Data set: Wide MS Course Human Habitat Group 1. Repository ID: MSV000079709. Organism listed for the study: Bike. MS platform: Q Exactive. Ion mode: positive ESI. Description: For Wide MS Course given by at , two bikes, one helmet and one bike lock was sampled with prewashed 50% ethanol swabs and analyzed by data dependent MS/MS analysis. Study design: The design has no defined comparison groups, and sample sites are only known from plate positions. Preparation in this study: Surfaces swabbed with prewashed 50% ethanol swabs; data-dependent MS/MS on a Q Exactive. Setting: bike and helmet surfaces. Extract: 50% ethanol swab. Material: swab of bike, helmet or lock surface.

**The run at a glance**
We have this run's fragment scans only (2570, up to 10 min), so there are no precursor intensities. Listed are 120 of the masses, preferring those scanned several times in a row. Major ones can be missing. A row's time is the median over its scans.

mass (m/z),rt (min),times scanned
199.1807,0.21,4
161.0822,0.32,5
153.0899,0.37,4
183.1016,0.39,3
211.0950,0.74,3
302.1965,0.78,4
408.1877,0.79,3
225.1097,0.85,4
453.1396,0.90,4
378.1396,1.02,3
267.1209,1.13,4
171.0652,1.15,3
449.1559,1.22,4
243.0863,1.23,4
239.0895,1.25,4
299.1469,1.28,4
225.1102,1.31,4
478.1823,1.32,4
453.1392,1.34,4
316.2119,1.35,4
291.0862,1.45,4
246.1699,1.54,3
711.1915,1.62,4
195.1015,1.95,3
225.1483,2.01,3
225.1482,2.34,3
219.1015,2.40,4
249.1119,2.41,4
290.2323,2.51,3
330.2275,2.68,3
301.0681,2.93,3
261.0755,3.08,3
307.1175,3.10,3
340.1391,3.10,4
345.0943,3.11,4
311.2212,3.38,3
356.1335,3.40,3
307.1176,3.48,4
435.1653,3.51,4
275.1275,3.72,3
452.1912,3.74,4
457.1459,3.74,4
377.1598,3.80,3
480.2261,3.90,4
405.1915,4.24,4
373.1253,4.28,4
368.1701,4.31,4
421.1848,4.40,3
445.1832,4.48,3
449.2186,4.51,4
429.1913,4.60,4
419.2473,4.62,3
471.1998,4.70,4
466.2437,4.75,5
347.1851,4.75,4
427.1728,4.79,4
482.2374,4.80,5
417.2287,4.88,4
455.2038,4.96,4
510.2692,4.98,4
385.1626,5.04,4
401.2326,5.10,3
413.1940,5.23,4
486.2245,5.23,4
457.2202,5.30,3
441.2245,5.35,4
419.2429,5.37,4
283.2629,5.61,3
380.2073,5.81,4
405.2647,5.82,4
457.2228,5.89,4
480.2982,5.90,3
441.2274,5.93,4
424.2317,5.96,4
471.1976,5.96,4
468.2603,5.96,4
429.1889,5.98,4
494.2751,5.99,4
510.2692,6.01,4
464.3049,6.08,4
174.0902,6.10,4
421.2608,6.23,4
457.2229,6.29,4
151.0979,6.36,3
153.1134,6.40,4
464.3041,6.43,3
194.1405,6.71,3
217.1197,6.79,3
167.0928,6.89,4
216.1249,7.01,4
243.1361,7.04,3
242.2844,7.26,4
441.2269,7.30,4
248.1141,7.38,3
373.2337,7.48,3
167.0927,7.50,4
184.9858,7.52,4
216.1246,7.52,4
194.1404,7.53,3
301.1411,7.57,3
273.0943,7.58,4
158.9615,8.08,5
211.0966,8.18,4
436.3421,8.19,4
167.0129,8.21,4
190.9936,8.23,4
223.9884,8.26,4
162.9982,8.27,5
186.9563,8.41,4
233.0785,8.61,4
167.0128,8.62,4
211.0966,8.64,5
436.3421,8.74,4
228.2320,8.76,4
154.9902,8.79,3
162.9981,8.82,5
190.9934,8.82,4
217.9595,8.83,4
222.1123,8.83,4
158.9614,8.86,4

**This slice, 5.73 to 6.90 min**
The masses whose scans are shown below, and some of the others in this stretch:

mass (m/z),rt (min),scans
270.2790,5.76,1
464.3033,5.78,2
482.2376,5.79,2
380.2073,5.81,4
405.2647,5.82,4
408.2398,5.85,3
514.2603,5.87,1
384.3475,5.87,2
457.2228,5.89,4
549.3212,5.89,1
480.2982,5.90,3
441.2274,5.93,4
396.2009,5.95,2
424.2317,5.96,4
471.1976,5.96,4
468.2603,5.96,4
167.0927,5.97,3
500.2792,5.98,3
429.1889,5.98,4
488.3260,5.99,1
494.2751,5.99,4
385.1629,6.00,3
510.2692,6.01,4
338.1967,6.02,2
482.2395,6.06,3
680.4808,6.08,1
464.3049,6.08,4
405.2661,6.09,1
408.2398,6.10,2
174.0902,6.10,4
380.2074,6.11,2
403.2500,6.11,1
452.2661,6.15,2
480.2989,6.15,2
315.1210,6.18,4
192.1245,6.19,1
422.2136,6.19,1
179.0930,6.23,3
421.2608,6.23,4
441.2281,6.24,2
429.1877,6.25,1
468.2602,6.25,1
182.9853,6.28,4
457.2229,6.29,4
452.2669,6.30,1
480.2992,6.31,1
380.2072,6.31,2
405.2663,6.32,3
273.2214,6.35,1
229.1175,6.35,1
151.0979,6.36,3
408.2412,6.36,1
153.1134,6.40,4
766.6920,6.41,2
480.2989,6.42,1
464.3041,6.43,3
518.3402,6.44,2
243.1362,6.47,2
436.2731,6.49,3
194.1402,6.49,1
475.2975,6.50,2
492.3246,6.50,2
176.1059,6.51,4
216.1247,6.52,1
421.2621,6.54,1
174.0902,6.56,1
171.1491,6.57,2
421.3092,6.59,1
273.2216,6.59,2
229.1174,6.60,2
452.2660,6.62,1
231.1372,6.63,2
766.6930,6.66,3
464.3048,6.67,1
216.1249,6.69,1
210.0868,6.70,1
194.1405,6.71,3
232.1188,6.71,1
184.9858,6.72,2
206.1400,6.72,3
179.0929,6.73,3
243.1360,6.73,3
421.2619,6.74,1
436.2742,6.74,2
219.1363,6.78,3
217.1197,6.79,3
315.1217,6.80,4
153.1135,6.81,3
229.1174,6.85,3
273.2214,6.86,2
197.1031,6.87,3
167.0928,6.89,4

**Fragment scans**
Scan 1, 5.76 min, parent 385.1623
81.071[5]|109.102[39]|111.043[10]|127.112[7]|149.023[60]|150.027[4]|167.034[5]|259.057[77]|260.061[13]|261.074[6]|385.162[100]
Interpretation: C20H26NaO6+; most likely C20H26O6 as [M+Na]+. No structure assigned.
Peak formulas, by exact mass:
- 81.071 C6H9+
- 109.102 C8H13+
- 111.043 C6H7O2+
- 127.112 C8H15O+
- 167.034 C8H7O4+
- 259.057 C12H12NaO5+
- 261.074 C12H14NaO5+
- 385.162 precursor

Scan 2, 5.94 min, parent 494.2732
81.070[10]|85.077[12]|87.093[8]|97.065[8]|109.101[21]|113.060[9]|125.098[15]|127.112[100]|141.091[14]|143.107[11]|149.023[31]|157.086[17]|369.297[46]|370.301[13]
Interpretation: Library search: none. No formula scored well. Fragments with one fitting formula: 157.086 C8H13O3+, 143.107 C8H15O2+, 141.091 C8H13O2+, 127.112 C8H15O+, 113.060 C6H9O2+, 109.101 C8H13+, 97.065 C6H9O+, 85.077 C4H9N2+, 81.070 C6H9+.

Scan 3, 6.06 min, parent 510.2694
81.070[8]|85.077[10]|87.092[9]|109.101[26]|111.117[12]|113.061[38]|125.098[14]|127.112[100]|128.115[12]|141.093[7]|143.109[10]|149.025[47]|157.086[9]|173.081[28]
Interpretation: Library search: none. No formula scored well. Fragments with one fitting formula: 127.112 C8H15O+, 111.117 C8H15+, 109.101 C8H13+, 87.092 C4H11N2+, 85.077 C4H9N2+, 81.070 C6H9+.

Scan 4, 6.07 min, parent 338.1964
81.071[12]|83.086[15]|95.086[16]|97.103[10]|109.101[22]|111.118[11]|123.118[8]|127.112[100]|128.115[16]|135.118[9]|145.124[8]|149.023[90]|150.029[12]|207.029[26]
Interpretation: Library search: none. Formula candidates: C18H28NO5+ 0.62. Assuming C18H28NO5+: fragments: 127.112 C8H15O+, 109.101 C8H13+, 95.086 C7H11+, 83.086 C6H11+.

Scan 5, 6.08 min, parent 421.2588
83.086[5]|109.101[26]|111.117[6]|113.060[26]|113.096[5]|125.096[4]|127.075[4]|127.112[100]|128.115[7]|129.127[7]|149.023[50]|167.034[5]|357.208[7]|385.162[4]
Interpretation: C24H37O6+; most likely C24H36O6 as [M+H]+. No structure assigned.
Peak formulas, by exact mass:
- 83.086 C6H11+
- 109.101 C8H13+
- 111.117 C8H15+
- 113.060 C6H9O2+
- 113.096 C7H13O+
- 127.075 C7H11O2+
- 127.112 C8H15O+
- 129.127 C8H17O+
- 167.034 C8H7O4+

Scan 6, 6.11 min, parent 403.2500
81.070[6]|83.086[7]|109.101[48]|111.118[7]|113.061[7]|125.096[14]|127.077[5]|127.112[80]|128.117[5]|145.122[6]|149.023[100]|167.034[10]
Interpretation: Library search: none. No formula scored well. Fragments with one fitting formula: 127.112 C8H15O+, 109.101 C8H13+, 83.086 C6H11+, 81.070 C6H9+.

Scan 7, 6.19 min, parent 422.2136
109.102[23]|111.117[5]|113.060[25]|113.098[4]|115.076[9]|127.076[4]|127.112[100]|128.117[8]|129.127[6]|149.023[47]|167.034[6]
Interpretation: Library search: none. No formula scored well. Fragments with one fitting formula: 129.127 C8H17O+, 127.112 C8H15O+, 115.076 C6H11O2+, 113.060 C6H9O2+, 109.102 C8H13+.

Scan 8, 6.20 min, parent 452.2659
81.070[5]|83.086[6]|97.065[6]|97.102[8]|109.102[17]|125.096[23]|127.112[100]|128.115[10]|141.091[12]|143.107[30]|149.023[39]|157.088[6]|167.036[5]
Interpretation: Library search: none. Formula candidates: C24H38NO7+ 0.11. Fragments with one fitting formula: 143.107 C8H15O2+, 141.091 C8H13O2+, 127.112 C8H15O+, 109.102 C8H13+, 97.102 C7H13+, 97.065 C6H9O+, 83.086 C6H11+, 81.070 C6H9+.

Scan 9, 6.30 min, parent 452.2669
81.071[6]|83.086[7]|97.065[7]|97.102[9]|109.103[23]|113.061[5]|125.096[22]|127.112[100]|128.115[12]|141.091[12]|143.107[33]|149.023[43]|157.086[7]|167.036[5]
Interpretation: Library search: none. Formula candidates: C21H42NO7S+ 0.22. Fragments with one fitting formula: 157.086 C8H13O3+, 143.107 C8H15O2+, 141.091 C8H13O2+, 127.112 C8H15O+, 97.102 C7H13+, 97.065 C6H9O+, 83.086 C6H11+, 81.071 C6H9+.

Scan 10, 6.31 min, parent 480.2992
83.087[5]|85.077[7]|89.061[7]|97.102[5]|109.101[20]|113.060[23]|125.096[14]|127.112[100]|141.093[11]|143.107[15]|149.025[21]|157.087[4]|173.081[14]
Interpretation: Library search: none. No formula scored well. Fragments with one fitting formula: 143.107 C8H15O2+, 127.112 C8H15O+, 113.060 C6H9O2+, 109.101 C8H13+.

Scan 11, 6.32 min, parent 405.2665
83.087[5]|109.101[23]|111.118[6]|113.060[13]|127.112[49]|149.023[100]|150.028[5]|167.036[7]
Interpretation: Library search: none. Formula candidates: C21H41O5S+ 0.17. Fragments with one fitting formula: 127.112 C8H15O+, 113.060 C6H9O2+, 109.101 C8H13+.

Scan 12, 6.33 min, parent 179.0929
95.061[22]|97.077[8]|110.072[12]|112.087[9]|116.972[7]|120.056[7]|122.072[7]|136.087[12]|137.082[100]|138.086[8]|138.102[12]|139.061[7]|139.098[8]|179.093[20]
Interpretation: C8H11N4O+; most likely C8H10N4O as [M+H]+. No structure assigned.
Peak formulas, by exact mass:
- 95.061 C5H7N2+
- 97.077 C5H9N2+
- 110.072 C5H8N3+
- 112.087 C5H10N3+
- 120.056 C6H6N3+
- 122.072 C6H8N3+
- 136.087 C7H10N3+
- 137.082 C6H9N4+
- 139.061 C5H7N4O+
- 179.093 precursor

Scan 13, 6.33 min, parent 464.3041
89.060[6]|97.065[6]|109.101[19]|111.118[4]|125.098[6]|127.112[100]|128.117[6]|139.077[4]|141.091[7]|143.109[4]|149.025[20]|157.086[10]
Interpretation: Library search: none. Formula candidates: C23H46NO6S+ 0.42. Fragments with one fitting formula: 157.086 C8H13O3+, 141.091 C8H13O2+, 127.112 C8H15O+, 109.101 C8H13+, 97.065 C6H9O+, 89.060 C4H9O2+.

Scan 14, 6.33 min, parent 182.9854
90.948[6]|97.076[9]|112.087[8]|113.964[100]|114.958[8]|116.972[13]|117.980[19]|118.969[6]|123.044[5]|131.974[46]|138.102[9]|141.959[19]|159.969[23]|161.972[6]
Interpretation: Likely inorganic or metal-containing ion.

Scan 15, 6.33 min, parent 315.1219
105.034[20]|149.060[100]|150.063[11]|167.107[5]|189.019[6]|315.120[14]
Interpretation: Likely Diethylene glycol dibenzoate, O=C(OCCOCCOC(=O)c1ccccc1)c1ccccc1 or a close isomer (C18H18O5, [M+H]+).
Possible structures for C18H18O5 [M+H]+ (probability):
- Diethylene glycol dibenzoate, O=C(OCCOCCOC(=O)c1ccccc1)c1ccccc1: 42%
- not listed: 58%
Peak formulas, by exact mass:
- 105.034 C7H5O+
- 149.060 C9H9O2+
- 167.107 C10H15O2+
- 315.120 precursor

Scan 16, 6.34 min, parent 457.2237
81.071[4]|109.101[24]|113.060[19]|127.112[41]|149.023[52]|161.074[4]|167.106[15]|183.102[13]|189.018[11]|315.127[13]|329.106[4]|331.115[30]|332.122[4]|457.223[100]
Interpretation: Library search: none. No formula scored well. Fragments with one fitting formula: 127.112 C8H15O+, 113.060 C6H9O2+, 109.101 C8H13+.

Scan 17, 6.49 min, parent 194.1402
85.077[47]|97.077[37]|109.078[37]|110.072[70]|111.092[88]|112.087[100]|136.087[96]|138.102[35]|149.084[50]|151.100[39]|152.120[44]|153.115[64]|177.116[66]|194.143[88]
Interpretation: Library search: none. Formula candidates: C9H16N5+ 0.79. The first would be C9H15N5 as [M+H]+. Assuming C9H16N5+: assigned product ions: 138.102 C7H12N3+, 136.087 C7H10N3+, 112.087 C5H10N3+, 111.092 C6H11N2+, 110.072 C5H8N3+, 85.077 C4H9N2+.

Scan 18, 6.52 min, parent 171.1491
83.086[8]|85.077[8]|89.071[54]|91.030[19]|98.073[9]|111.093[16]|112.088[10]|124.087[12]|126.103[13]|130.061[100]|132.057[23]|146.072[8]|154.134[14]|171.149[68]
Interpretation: Ion formula probably C9H19N2O+. This spectrum alone may not be enough to confirm it.

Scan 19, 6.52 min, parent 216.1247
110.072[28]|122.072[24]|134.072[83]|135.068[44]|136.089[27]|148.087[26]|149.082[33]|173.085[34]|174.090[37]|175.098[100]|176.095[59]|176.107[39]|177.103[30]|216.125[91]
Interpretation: The ion is C11H14N5+. This scan alone may not settle the call.

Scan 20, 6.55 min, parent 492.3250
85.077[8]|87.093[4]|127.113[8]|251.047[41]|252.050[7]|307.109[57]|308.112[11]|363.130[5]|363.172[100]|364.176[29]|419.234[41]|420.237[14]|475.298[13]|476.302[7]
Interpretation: Tentatively bis(2,4-ditert-butylphenyl) hydrogen phosphate, CC(C)(C)c1ccc(OP(=O)(O)Oc2ccc(C(C)(C)C)cc2C(C)(C)C)c(C(C)(C)C)c1 (C28H43O4P, [M+NH4]+). Class: Organic phosphoric acids and derivatives.
Possible structures for C28H43O4P [M+NH4]+ (probability):
- bis(2,4-ditert-butylphenyl) hydrogen phosphate, CC(C)(C)c1ccc(OP(=O)(O)Oc2ccc(C(C)(C)C)cc2C(C)(C)C)c(C(C)(C)C)c1: 63%
- bis(2,6-ditert-butylphenyl) hydrogen phosphate, CC(C)(C)c1cccc(C(C)(C)C)c1OP(=O)(O)Oc1c(C(C)(C)C)cccc1C(C)(C)C: 4%
- bis(3,5-ditert-butylphenyl) hydrogen phosphate, CC(C)(C)c1cc(OP(=O)(O)Oc2cc(C(C)(C)C)cc(C(C)(C)C)c2)cc(C(C)(C)C)c1: 3%
- not listed: 30%
Peak formulas, by exact mass:
- 251.047 C12H12O4P+
- 307.109 C16H20O4P+
- 363.172 C20H28O4P+
- 419.234 C24H36O4P+
- 475.298 C28H44O4P+

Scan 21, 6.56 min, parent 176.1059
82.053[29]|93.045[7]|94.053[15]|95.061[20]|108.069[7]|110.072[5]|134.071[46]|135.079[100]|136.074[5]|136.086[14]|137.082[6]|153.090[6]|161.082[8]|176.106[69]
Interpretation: Ion formula probably C11H14NO+. This spectrum alone may not be enough to confirm it.

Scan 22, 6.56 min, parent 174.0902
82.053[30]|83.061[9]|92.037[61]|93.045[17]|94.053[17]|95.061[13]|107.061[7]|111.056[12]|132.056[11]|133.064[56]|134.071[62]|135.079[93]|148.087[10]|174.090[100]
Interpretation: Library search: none. No formula scored well. Fragments with one fitting formula: 132.056 C7H6N3+, 107.061 C6H7N2+.

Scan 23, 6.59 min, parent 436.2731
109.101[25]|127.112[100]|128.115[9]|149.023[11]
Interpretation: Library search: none. Formula candidates: C21H42NO6S+ 0.30. Fragments with one fitting formula: 127.112 C8H15O+, 109.101 C8H13+.

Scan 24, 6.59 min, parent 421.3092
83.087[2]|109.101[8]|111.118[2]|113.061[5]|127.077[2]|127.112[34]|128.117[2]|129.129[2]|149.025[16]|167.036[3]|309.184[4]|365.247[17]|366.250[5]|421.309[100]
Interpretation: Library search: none. No formula scored well. Precursor loses C4H8 to 365.247. Fragments with one fitting formula: 127.112 C8H15O+, 109.101 C8H13+.

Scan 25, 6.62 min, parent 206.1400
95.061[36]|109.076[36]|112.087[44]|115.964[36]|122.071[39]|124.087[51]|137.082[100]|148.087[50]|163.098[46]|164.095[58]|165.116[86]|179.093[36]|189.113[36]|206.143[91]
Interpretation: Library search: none. No formula scored well. Precursor loses NH3 to 189.113. Fragments with one fitting formula: 163.098 C8H11N4+, 148.087 C8H10N3+, 137.082 C6H9N4+, 124.087 C6H10N3+, 109.076 C6H9N2+, 95.061 C5H7N2+.

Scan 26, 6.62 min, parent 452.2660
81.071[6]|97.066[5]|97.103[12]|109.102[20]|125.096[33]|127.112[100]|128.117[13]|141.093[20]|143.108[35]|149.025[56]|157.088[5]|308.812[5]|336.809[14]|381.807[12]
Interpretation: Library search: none. No formula scored well. Fragments with one fitting formula: 127.112 C8H15O+, 109.102 C8H13+.

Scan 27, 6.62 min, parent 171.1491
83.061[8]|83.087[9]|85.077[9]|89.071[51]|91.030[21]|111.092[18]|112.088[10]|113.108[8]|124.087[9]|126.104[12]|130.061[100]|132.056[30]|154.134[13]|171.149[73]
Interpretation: Ion formula probably C9H19N2O+. This spectrum alone may not be enough to confirm it.

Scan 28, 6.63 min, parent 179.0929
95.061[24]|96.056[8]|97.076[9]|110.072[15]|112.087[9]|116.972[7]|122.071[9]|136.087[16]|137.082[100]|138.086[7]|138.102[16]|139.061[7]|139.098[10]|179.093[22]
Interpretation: C8H11N4O+; most likely C8H10N4O as [M+H]+. No structure assigned.
Peak formulas, by exact mass:
- 95.061 C5H7N2+
- 96.056 C4H6N3+
- 97.076 C5H9N2+
- 110.072 C5H8N3+
- 112.087 C5H10N3+
- 122.071 C6H8N3+
- 136.087 C7H10N3+
- 137.082 C6H9N4+
- 139.061 C5H7N4O+
- 179.093 precursor

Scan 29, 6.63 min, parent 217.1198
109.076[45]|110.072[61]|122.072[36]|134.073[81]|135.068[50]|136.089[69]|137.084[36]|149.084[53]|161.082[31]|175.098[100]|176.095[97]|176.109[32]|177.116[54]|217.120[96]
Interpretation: Ion formula probably C10H13N6+. This scan alone may not settle the call.

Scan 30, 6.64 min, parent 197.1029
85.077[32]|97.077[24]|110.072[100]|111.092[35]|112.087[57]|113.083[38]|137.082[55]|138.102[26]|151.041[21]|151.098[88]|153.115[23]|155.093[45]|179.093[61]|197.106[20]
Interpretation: C8H13N4O2+; most likely C8H12N4O2 as [M+H]+. No structure assigned.
Possible structures for C8H12N4O2 [M+H]+ (probability):
- 2-acetamido-3-(1H-imidazol-5-yl)propanamide, CC(=O)NC(Cc1cnc[nH]1)C(N)=O: 9%
- N-acetyl-2-amino-3-(1H-imidazol-5-yl)propanamide, CC(=O)NC(=O)C(N)Cc1cnc[nH]1: 6%
- CC(=N)NC(Cc1cnc[nH]1)C(=O)O (in silico): 3%
- not listed: 82%
Peak formulas, by exact mass:
- 85.077 C4H9N2+
- 110.072 C5H8N3+
- 111.092 C6H11N2+
- 112.087 C5H10N3+
- 113.083 C4H9N4+
- 137.082 C6H9N4+
- 138.102 C7H12N3+
- 151.098 C7H11N4+
- 155.093 C6H11N4O+
- 179.093 C8H11N4O+

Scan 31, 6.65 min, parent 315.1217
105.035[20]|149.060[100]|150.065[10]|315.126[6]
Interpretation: Likely Diethylene glycol dibenzoate, O=C(OCCOCCOC(=O)c1ccccc1)c1ccccc1 or a close isomer (C18H18O5, [M+H]+).
Possible structures for C18H18O5 [M+H]+ (probability):
- Diethylene glycol dibenzoate, O=C(OCCOCCOC(=O)c1ccccc1)c1ccccc1: 42%
- not listed: 58%
Peak formulas, by exact mass:
- 149.060 C9H9O2+
- 315.126 precursor

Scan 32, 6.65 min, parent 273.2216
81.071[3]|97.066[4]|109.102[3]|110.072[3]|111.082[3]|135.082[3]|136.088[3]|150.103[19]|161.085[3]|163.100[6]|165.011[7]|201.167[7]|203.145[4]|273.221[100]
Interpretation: Ion formula probably C19H29O+. This scan alone may not settle the call.

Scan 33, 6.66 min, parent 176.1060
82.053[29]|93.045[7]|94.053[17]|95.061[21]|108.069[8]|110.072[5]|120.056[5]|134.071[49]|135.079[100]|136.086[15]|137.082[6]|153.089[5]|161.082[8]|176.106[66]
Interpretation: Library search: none. No formula scored well. Fragments with one fitting formula: 161.082 C8H9N4+, 137.082 C6H9N4+, 136.086 C7H10N3+, 134.071 C7H8N3+.

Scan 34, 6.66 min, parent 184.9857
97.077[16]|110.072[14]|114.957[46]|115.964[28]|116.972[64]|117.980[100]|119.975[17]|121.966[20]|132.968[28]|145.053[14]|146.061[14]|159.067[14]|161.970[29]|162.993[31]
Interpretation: Likely inorganic or metal-containing ion.

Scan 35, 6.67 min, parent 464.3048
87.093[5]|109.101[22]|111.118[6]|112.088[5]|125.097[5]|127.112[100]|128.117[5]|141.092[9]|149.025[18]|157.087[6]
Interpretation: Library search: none. No formula scored well. Fragments with one fitting formula: 157.087 C8H13O3+, 127.112 C8H15O+, 109.101 C8H13+.

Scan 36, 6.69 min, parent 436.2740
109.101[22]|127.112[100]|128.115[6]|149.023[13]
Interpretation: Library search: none. No formula scored well. Fragments with one fitting formula: 127.112 C8H15O+, 109.101 C8H13+.

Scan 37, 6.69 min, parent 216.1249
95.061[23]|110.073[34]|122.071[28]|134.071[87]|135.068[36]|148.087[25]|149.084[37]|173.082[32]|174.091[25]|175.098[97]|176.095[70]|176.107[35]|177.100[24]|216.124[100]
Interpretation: The ion is C11H14N5+. This scan alone may not settle the call.

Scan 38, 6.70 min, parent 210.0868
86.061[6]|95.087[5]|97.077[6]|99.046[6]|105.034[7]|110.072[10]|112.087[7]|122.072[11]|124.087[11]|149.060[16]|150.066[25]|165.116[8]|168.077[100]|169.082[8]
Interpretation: Ion formula probably C9H12N3O3+. This scan alone may not settle the call.
Peak formulas, by exact mass:
- 97.077 C5H9N2+
- 105.034 C7H5O+
- 110.072 C5H8N3+
- 112.087 C5H10N3+
- 122.072 C6H8N3+
- 124.087 C6H10N3+
- 150.066 C7H8N3O+
- 168.077 C7H10N3O2+

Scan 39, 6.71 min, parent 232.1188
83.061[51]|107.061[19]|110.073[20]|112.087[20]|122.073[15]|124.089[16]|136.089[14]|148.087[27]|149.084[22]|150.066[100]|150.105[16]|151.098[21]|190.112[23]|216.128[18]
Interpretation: Ion formula probably C11H14N5O+. Another ion of the same compound would help confirm this.
Peak formulas, by exact mass:
- 83.061 C4H7N2+
- 107.061 C6H7N2+
- 112.087 C5H10N3+
- 122.073 C8H10O+•
- 148.087 C8H10N3+
- 149.084 C9H11NO+•
- 150.066 C7H8N3O+
- 151.098 C7H11N4+

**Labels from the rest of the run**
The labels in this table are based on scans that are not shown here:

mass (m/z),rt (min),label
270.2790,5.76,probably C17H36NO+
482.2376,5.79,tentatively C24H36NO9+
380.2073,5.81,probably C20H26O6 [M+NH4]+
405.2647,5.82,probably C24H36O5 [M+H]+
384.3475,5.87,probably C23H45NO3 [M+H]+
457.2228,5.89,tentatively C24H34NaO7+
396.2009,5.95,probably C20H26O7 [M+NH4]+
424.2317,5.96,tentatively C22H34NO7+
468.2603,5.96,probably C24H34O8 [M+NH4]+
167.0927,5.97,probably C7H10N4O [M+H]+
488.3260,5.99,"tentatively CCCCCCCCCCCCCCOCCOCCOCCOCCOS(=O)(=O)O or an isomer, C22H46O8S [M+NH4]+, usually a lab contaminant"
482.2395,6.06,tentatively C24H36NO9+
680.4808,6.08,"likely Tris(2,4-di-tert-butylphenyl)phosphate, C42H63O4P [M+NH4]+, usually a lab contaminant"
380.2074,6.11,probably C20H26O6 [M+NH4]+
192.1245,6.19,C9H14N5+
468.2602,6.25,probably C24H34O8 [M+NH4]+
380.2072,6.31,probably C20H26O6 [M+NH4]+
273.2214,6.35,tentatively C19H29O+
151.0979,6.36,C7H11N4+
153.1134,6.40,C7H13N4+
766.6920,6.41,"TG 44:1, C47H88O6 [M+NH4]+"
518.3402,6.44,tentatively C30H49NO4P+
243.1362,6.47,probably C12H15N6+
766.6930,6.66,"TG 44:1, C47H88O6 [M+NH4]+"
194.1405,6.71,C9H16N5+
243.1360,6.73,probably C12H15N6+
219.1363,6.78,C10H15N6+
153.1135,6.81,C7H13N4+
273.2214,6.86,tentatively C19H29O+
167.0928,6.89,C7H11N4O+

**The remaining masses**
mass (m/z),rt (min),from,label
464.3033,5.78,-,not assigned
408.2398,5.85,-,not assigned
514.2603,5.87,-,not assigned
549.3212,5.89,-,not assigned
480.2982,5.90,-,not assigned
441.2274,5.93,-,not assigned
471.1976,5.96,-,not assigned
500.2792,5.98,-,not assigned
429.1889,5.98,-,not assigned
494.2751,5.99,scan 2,not assigned
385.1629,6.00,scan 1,probably C20H26O6 [M+Na]+
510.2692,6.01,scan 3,not assigned
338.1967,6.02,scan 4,not assigned
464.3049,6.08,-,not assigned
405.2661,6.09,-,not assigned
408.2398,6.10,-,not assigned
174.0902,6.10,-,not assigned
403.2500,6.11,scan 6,not assigned
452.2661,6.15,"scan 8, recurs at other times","not assigned (perhaps background, or a peak's tail)"
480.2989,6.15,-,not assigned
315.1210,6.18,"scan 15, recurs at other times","likely Diethylene glycol dibenzoate or an isomer, C18H18O5 [M+H]+, usually a lab contaminant (perhaps background, or a peak's tail)"
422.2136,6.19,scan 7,not assigned
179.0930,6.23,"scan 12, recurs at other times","probably C8H10N4O [M+H]+ (perhaps background, or a peak's tail)"
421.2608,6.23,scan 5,probably C24H36O6 [M+H]+
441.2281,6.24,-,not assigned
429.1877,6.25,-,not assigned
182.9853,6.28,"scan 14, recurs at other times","probably an inorganic or metal-containing ion (perhaps background, or a peak's tail)"
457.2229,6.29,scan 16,not assigned
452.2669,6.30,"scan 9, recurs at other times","not assigned (perhaps background, or a peak's tail)"
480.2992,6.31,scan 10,not assigned
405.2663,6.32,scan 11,not assigned
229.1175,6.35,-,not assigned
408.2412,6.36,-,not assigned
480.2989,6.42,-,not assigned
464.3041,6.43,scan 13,not assigned
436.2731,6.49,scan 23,not assigned
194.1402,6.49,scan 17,not assigned
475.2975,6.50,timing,"probably [M+H]+ of the molecule that gives 492.3246 (C28H43O4P), usually a lab contaminant"
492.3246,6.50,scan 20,"tentatively bis(2,4-ditert-butylphenyl) hydrogen phosphate, C28H43O4P [M+NH4]+, usually a lab contaminant"
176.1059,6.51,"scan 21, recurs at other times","tentatively C11H14NO+ (perhaps background, or a peak's tail)"
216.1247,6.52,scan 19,probably C11H14N5+
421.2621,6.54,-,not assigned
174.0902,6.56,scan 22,not assigned
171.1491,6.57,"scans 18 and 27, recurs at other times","tentatively C9H19N2O+ (perhaps background, or a peak's tail)"
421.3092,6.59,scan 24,not assigned
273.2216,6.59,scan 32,tentatively C19H29O+
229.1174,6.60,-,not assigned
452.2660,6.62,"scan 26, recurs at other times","not assigned (perhaps background, or a peak's tail)"
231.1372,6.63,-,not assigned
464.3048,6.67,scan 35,not assigned
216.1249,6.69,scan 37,probably C11H14N5+
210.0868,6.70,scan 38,tentatively C9H12N3O3+
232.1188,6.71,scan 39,tentatively C11H14N5O+
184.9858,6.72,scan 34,probably an inorganic or metal-containing ion
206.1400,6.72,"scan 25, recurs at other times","not assigned (perhaps background, or a peak's tail)"
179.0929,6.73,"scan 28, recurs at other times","probably C8H10N4O [M+H]+ (perhaps background, or a peak's tail)"
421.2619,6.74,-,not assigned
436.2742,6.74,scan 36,not assigned
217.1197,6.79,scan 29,tentatively C10H13N6+
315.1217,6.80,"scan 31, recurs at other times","likely Diethylene glycol dibenzoate or an isomer, C18H18O5 [M+H]+, usually a lab contaminant (perhaps background, or a peak's tail)"
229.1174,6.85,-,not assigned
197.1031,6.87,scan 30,probably C8H12N4O2 [M+H]+

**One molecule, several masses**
- At 6.50 min, 2 masses probably come from one molecule, tentatively bis(2,4-ditert-butylphenyl) hydrogen phosphate (C28H43O4P), usually a lab contaminant: 492.3246 [M+NH4]+ and 475.2975 [M+H]+.